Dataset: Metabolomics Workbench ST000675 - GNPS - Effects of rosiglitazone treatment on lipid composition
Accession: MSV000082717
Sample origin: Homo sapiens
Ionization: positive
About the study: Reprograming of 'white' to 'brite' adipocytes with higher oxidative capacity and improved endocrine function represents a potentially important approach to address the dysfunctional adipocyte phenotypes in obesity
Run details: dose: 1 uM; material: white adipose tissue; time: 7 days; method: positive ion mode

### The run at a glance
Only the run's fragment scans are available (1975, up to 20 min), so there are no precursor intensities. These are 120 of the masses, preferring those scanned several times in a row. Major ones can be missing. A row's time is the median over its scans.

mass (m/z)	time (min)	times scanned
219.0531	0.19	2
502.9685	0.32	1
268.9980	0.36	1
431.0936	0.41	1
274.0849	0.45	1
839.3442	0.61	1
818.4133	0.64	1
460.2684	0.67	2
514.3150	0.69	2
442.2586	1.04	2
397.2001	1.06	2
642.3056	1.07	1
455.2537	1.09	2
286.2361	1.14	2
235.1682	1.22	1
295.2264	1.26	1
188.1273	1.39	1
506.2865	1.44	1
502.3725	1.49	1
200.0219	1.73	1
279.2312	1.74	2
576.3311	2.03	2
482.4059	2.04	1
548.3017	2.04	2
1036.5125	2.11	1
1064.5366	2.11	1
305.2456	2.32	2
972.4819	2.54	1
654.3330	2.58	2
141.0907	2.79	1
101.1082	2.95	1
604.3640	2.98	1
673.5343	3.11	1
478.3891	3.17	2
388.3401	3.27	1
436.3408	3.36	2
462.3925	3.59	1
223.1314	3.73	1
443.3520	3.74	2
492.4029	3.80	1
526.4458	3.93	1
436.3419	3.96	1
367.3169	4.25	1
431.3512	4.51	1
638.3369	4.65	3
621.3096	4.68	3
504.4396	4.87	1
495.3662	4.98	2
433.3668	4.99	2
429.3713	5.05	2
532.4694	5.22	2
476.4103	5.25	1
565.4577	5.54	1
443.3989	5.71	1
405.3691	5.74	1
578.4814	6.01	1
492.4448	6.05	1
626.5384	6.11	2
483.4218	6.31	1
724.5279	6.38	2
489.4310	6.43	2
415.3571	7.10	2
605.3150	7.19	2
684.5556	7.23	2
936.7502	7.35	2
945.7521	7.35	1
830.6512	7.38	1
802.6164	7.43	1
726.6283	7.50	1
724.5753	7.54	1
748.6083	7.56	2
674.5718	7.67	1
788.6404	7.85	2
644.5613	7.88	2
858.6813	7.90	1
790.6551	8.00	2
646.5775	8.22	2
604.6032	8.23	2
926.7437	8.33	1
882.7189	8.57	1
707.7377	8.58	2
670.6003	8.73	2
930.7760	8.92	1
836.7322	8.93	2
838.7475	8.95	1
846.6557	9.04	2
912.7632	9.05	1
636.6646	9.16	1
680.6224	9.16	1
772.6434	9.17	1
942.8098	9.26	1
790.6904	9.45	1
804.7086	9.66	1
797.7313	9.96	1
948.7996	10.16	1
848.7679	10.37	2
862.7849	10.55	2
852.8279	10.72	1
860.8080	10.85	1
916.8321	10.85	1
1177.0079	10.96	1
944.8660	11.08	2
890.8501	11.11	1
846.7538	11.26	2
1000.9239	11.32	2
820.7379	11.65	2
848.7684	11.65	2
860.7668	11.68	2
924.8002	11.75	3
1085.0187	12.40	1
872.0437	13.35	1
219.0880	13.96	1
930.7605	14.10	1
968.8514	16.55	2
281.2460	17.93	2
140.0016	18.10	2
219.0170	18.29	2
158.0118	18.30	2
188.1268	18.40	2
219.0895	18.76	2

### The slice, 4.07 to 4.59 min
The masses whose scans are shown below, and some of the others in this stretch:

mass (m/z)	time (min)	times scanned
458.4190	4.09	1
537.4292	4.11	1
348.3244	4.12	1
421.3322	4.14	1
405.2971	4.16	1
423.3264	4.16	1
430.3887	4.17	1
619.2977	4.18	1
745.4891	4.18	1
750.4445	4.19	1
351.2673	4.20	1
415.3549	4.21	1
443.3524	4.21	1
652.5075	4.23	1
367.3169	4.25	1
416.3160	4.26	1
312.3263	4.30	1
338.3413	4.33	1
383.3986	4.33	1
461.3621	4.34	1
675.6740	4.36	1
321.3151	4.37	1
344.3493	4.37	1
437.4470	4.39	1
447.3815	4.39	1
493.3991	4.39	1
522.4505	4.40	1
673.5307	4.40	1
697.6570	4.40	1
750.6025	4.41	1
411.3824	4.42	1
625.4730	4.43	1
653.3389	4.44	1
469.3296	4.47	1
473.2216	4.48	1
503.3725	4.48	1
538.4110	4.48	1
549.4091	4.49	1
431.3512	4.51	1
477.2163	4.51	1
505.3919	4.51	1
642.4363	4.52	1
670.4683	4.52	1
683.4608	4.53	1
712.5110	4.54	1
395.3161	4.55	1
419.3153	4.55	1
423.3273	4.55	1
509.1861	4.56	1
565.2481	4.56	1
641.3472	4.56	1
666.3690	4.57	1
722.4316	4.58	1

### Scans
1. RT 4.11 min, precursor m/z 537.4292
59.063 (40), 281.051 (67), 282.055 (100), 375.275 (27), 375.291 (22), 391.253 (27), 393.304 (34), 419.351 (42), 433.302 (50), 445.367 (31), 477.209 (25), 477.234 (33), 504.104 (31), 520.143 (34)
No formula scored well. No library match.

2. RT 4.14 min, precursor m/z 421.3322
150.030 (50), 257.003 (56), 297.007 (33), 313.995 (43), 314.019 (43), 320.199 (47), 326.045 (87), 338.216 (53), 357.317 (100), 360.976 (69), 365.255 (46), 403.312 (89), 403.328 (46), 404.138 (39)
Tentative composition C26H45O4+.

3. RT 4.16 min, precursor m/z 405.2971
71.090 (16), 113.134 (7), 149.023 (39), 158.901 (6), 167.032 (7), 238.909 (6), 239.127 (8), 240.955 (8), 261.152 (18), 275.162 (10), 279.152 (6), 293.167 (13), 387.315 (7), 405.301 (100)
Tentative composition C25H41O4+. A better scan would help confirm this.

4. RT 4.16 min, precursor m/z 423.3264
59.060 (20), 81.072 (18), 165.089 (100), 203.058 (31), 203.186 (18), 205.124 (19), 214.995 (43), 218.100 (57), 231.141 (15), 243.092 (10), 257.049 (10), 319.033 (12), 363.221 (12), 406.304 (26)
Fragments with one fitting formula: 59.060 C2H7N2+. No formula scored well. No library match.

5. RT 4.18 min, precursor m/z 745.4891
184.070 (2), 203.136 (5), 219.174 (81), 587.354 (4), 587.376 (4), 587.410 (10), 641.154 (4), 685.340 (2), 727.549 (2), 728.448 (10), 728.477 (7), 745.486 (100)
[M+NH4]+ of C44H61N3O6; best candidate, uncertain: CC(C)(C)c1cc(Cn2c(=O)n(Cc3cc(C(C)(C)C)c(O)c(C(C)(C)C)c3)c(=O)n(Cc3cc(C(C)(C)C)c(O)c(C(C)(C)C)c3)c2=O)ccc1O.
Peak formulas, by exact mass: 219.174 C15H23O+ | 587.354 C41H47O3+ | 745.486 precursor
Chance of each structure for C44H61N3O6 [M+NH4]+: CC(C)(C)c1cc(Cn2c(=O)n(Cc3cc(C(C)(C)C)c(O)c(C(C)(C)C)c3)c(=O)n(Cc3cc(C(C)(C)C)c(O)c(C(C)(C)C)c3)c2=O)ccc1O, p=0.59 | something else, p=0.41

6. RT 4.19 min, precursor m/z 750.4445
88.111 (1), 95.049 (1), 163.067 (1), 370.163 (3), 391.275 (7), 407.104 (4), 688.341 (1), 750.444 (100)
Comes out with scan 5, and together they fit one molecule, C44H61N3O6, as [M+NH4]+ there and [M+Na]+ here. [M+Na]+ of C44H61N3O6; best candidate, uncertain: CC(C)(C)c1cc(Cn2c(=O)n(Cc3cc(C(C)(C)C)c(O)c(C(C)(C)C)c3)c(=O)n(Cc3cc(C(C)(C)C)c(O)c(C(C)(C)C)c3)c2=O)ccc1O. Class: Benzene and substituted derivatives. Another ion of the same compound would help confirm this.
Peak formulas, by exact mass: 88.111 C5H14N+ | 95.049 C6H7O+ | 750.444 precursor

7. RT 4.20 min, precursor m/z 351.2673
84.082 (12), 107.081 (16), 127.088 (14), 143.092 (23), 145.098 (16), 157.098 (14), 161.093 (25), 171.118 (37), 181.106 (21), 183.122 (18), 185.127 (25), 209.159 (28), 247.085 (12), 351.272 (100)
Fragments with one fitting formula: 171.118 C13H15+, 143.092 C5H11N4O+, 107.081 C3H11N2O2+, 84.082 C5H10N+. No formula scored well. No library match.

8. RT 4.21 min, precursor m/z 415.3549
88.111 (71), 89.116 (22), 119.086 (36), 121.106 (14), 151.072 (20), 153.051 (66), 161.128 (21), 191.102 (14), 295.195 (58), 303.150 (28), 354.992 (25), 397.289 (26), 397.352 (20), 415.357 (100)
Fragments with one fitting formula: 119.086 C9H11+. No formula scored well. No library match.

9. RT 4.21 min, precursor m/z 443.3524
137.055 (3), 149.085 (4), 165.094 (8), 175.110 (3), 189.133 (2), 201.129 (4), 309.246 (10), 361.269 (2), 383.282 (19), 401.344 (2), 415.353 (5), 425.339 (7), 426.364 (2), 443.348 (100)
Mass differences fit C2H2O to 401.344. No formula scored well. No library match.

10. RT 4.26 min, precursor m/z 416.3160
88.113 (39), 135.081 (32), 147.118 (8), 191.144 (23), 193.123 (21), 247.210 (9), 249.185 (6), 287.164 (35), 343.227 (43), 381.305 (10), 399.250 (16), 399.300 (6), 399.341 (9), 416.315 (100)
Ion formula C26H42NO3+; adduct and structure open. Class: Benzene and substituted derivatives.
Peak formulas, by exact mass: 135.081 C9H11O+ | 147.118 C11H15+ | 191.144 C13H19O+ | 193.123 C12H17O2+ | 249.185 C16H25O2+ (loss of C10H17NO) | 287.164 C18H23O3+ (loss of C8H19N) | 343.227 C22H31O3+ (loss of C4H11N) | 416.315 precursor

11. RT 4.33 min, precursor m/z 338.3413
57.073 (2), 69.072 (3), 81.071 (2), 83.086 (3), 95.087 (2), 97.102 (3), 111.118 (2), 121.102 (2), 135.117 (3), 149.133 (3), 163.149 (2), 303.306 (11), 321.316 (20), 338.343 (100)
Lipid FA 22:1 amide (C22H43NO, [M+H]+), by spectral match.
Peak formulas, by exact mass: 81.071 C6H9+ | 83.086 C6H11+ | 95.087 C7H11+ | 97.102 C7H13+ | 111.118 C8H15+ | 121.102 C9H13+ | 135.117 C10H15+ | 149.133 C11H17+ | 163.149 C12H19+ | 303.306 C22H39+ (loss of H2O + NH3) | 321.316 C22H41O+ (loss of NH3) | 338.343 precursor

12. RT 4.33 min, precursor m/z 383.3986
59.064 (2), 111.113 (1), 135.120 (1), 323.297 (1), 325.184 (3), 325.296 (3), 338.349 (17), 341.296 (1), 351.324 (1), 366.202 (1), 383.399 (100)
Tentative composition C24H51N2O+.

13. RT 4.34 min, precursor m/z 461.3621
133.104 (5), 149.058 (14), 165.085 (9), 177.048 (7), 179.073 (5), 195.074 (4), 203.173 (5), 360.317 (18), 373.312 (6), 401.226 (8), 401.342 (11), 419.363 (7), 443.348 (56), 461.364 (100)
Tentative composition C29H49O4+.

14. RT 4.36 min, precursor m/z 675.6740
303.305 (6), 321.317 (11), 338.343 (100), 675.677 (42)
Appears at about the same time as scan 11, and together they fit one molecule, C22H43NO, as [M+H]+ there and [2M+H]+ here. The ion is then C44H87N2O2+.
Peak formulas, by exact mass: 303.305 C22H39+ | 321.317 C22H41O+ | 338.343 C22H44NO+ | 675.677 precursor

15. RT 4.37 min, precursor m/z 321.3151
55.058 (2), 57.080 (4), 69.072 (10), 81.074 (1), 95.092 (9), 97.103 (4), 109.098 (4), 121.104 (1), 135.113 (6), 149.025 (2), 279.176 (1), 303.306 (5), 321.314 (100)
Elutes with scan 11, and together they fit one molecule, C22H43NO, as [M+H]+ there and [M+H-NH3]+ here. That would make the ion C22H41O+.

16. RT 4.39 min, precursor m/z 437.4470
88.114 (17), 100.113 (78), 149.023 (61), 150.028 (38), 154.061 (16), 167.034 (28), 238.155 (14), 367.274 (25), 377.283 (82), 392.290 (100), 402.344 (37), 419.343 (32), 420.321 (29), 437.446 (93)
Fragments with one fitting formula: 100.113 C6H14N+, 88.114 C5H14N+. No formula scored well. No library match.

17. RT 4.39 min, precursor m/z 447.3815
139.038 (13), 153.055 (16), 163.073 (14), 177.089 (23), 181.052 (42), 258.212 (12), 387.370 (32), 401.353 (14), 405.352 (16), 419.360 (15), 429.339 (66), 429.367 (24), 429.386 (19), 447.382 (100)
Tentative composition C29H51O3+.

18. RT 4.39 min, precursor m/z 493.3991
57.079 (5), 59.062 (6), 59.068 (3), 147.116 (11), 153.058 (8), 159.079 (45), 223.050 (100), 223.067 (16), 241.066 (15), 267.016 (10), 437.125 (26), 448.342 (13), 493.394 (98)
Mass differences fit C2H7N to 448.342. Fragments with one fitting formula: 59.062 C2H7N2+. No formula scored well. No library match.

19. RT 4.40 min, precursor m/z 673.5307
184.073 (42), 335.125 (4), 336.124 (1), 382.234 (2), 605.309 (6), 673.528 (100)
SM 32:2;O2, C37H73N2O6P, [M+H]+; sphingomyelin by its class-specific fragments.
Peak formulas, by exact mass: 184.073 C5H15NO4P+ | 673.528 precursor

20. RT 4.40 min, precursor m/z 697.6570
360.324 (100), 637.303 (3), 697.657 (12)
Appears at about the same time as scan 11, and together they fit one molecule, C22H43NO, as [M+H]+ there and [2M+Na]+ here. So this ion is probably C44H86N2NaO2+.

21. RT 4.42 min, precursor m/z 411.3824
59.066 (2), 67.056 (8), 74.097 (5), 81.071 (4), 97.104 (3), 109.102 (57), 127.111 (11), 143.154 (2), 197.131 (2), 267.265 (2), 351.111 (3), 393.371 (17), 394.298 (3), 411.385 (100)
Tentative composition C26H51O3+. A better scan would help confirm this.
Peak formulas, by exact mass: 81.071 C6H9+ | 109.102 C8H13+ | 127.111 C8H15O+ | 393.371 C26H49O2+ (loss of H2O) | 411.385 precursor

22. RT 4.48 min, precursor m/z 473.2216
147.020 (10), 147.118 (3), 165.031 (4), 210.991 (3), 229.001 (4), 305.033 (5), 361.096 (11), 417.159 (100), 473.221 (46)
Mass differences fit C4H8 to 417.159. Formula candidates: C23H39O6P2+ 0.20. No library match.

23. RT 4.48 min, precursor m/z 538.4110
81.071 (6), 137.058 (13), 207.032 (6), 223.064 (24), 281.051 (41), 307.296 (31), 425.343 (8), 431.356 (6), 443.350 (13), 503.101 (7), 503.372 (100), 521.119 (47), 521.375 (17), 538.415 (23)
Likely siloxane background ion.

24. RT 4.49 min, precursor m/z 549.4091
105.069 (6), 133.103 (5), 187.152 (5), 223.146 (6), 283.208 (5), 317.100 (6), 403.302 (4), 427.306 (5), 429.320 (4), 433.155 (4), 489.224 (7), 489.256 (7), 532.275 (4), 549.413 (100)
No formula scored well. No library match.

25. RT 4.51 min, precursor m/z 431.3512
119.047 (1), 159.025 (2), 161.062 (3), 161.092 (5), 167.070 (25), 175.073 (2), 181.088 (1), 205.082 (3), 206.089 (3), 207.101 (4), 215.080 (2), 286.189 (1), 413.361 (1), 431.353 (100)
Tentative composition C28H47O3+.
Peak formulas, by exact mass: 167.070 C9H11O3+ | 207.101 C12H15O3+ | 431.353 precursor

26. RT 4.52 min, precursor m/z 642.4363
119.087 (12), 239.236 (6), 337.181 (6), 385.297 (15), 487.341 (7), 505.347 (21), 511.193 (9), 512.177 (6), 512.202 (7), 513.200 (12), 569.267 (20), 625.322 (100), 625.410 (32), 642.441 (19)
Mass differences fit NH3 to 625.410. Fragments with one fitting formula: 119.087 C9H11+. No formula scored well. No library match.

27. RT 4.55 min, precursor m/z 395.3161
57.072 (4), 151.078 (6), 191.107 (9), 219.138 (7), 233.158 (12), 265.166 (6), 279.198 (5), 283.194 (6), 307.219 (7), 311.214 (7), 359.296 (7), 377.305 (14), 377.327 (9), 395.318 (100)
Tentative composition C24H43O4+.

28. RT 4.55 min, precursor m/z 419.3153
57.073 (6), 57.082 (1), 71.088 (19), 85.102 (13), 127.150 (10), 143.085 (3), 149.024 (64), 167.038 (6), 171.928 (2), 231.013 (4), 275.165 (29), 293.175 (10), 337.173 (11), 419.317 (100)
[M+H]+ of C26H42O4; probably Diisononyl phthalate, CC(C)CCCCCCOC(=O)c1ccccc1C(=O)OCCCCCCC(C)C or a near isomer. Class: Benzene and substituted derivatives.
Peak formulas, by exact mass: 85.102 C6H13+ | 127.150 C9H19+ | 143.085 C11H11+ | 149.024 C8H5O3+ | 275.165 C17H23O3+ (loss of C9H20O) | 293.175 C17H25O4+ (loss of C9H18) | 419.317 precursor

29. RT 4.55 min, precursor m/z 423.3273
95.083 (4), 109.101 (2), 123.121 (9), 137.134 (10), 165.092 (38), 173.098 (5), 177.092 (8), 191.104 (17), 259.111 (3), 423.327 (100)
Tentative composition C29H43O2+.
Peak formulas, by exact mass: 109.101 C8H13+ | 137.134 C10H17+ | 165.092 C10H13O2+ | 177.092 C11H13O2+ | 423.327 precursor
Chance of each structure for C29H42O2 [M+H]+: CC(C)=CCCC(C)=CC=CC(C)=CCCC1(C)CCc2c(C)c(O)c(C)c(C)c2O1, p=0.31 | something else, p=0.69

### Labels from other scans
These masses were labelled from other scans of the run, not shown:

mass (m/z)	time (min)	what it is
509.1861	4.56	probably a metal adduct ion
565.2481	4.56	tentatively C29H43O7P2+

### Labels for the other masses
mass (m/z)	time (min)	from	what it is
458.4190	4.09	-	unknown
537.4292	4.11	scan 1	unknown
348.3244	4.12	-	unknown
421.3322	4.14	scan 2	tentatively C26H45O4+
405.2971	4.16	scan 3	tentatively C25H41O4+
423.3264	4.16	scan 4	unknown
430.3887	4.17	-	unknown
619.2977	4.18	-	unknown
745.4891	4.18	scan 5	tentatively CC(C)(C)c1cc(Cn2c(=O)n(Cc3cc(C(C)(C)C)c(O)c(C(C)(C)C)c3)c(=O)n(Cc3cc(C(C)(C)C)c(O)c(C(C)(C)C)c3)c2=O)ccc1O, C44H61N3O6 [M+NH4]+, usually a lab contaminant
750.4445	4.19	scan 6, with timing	probably [M+Na]+ of the molecule that gives 745.4891 (C44H61N3O6), usually a lab contaminant
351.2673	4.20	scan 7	unknown
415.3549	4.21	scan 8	unknown
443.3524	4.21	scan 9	unknown
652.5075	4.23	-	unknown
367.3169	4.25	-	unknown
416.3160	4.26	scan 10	C26H42NO3+
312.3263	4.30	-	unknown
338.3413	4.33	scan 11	putatively FA 22:1 amide, C22H43NO [M+H]+, usually a lab contaminant
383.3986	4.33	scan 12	tentatively C24H51N2O+
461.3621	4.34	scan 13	tentatively C29H49O4+
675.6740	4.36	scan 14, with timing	probably [2M+H]+ of the molecule that gives 338.3413 (putatively FA 22:1 amide), usually a lab contaminant
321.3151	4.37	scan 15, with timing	probably [M+H-NH3]+ of the molecule that gives 338.3413 (putatively FA 22:1 amide), usually a lab contaminant
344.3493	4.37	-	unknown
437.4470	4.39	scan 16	unknown
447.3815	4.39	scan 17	tentatively C29H51O3+
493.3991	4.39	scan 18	unknown
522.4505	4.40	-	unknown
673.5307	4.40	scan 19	SM 32:2;O2, C37H73N2O6P [M+H]+
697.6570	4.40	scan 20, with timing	probably [2M+Na]+ of the molecule that gives 338.3413 (putatively FA 22:1 amide), usually a lab contaminant
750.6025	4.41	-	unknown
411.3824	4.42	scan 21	tentatively C26H51O3+
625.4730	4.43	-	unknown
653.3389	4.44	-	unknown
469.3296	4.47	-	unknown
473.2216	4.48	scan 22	unknown
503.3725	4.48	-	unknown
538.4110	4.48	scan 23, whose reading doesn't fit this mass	unknown
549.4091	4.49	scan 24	unknown
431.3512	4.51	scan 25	tentatively C28H47O3+
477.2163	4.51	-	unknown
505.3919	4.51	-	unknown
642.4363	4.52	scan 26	unknown
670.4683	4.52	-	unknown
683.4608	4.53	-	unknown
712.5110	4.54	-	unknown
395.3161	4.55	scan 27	tentatively C24H43O4+
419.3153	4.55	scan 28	likely Diisononyl phthalate or an isomer, C26H42O4 [M+H]+, usually a lab contaminant
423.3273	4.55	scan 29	tentatively C29H43O2+
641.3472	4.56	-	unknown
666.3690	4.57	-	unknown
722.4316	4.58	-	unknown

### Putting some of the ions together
- At 4.18 min, 2 masses probably come from one molecule, tentatively CC(C)(C)c1cc(Cn2c(=O)n(Cc3cc(C(C)(C)C)c(O)c(C(C)(C)C)c3)c(=O)n(Cc3cc(C(C)(C)C)c(O)c(C(C)(C)C)c3)c2=O)ccc1O (C44H61N3O6), usually a lab contaminant: 745.4891 [M+NH4]+ and 750.4445 [M+Na]+.
- At 4.33 min, 4 masses probably come from one molecule, putatively FA 22:1 amide (C22H43NO), usually a lab contaminant: 338.3413 [M+H]+, 675.6740 [2M+H]+, 697.6570 [2M+Na]+ and 321.3151 [M+H-NH3]+.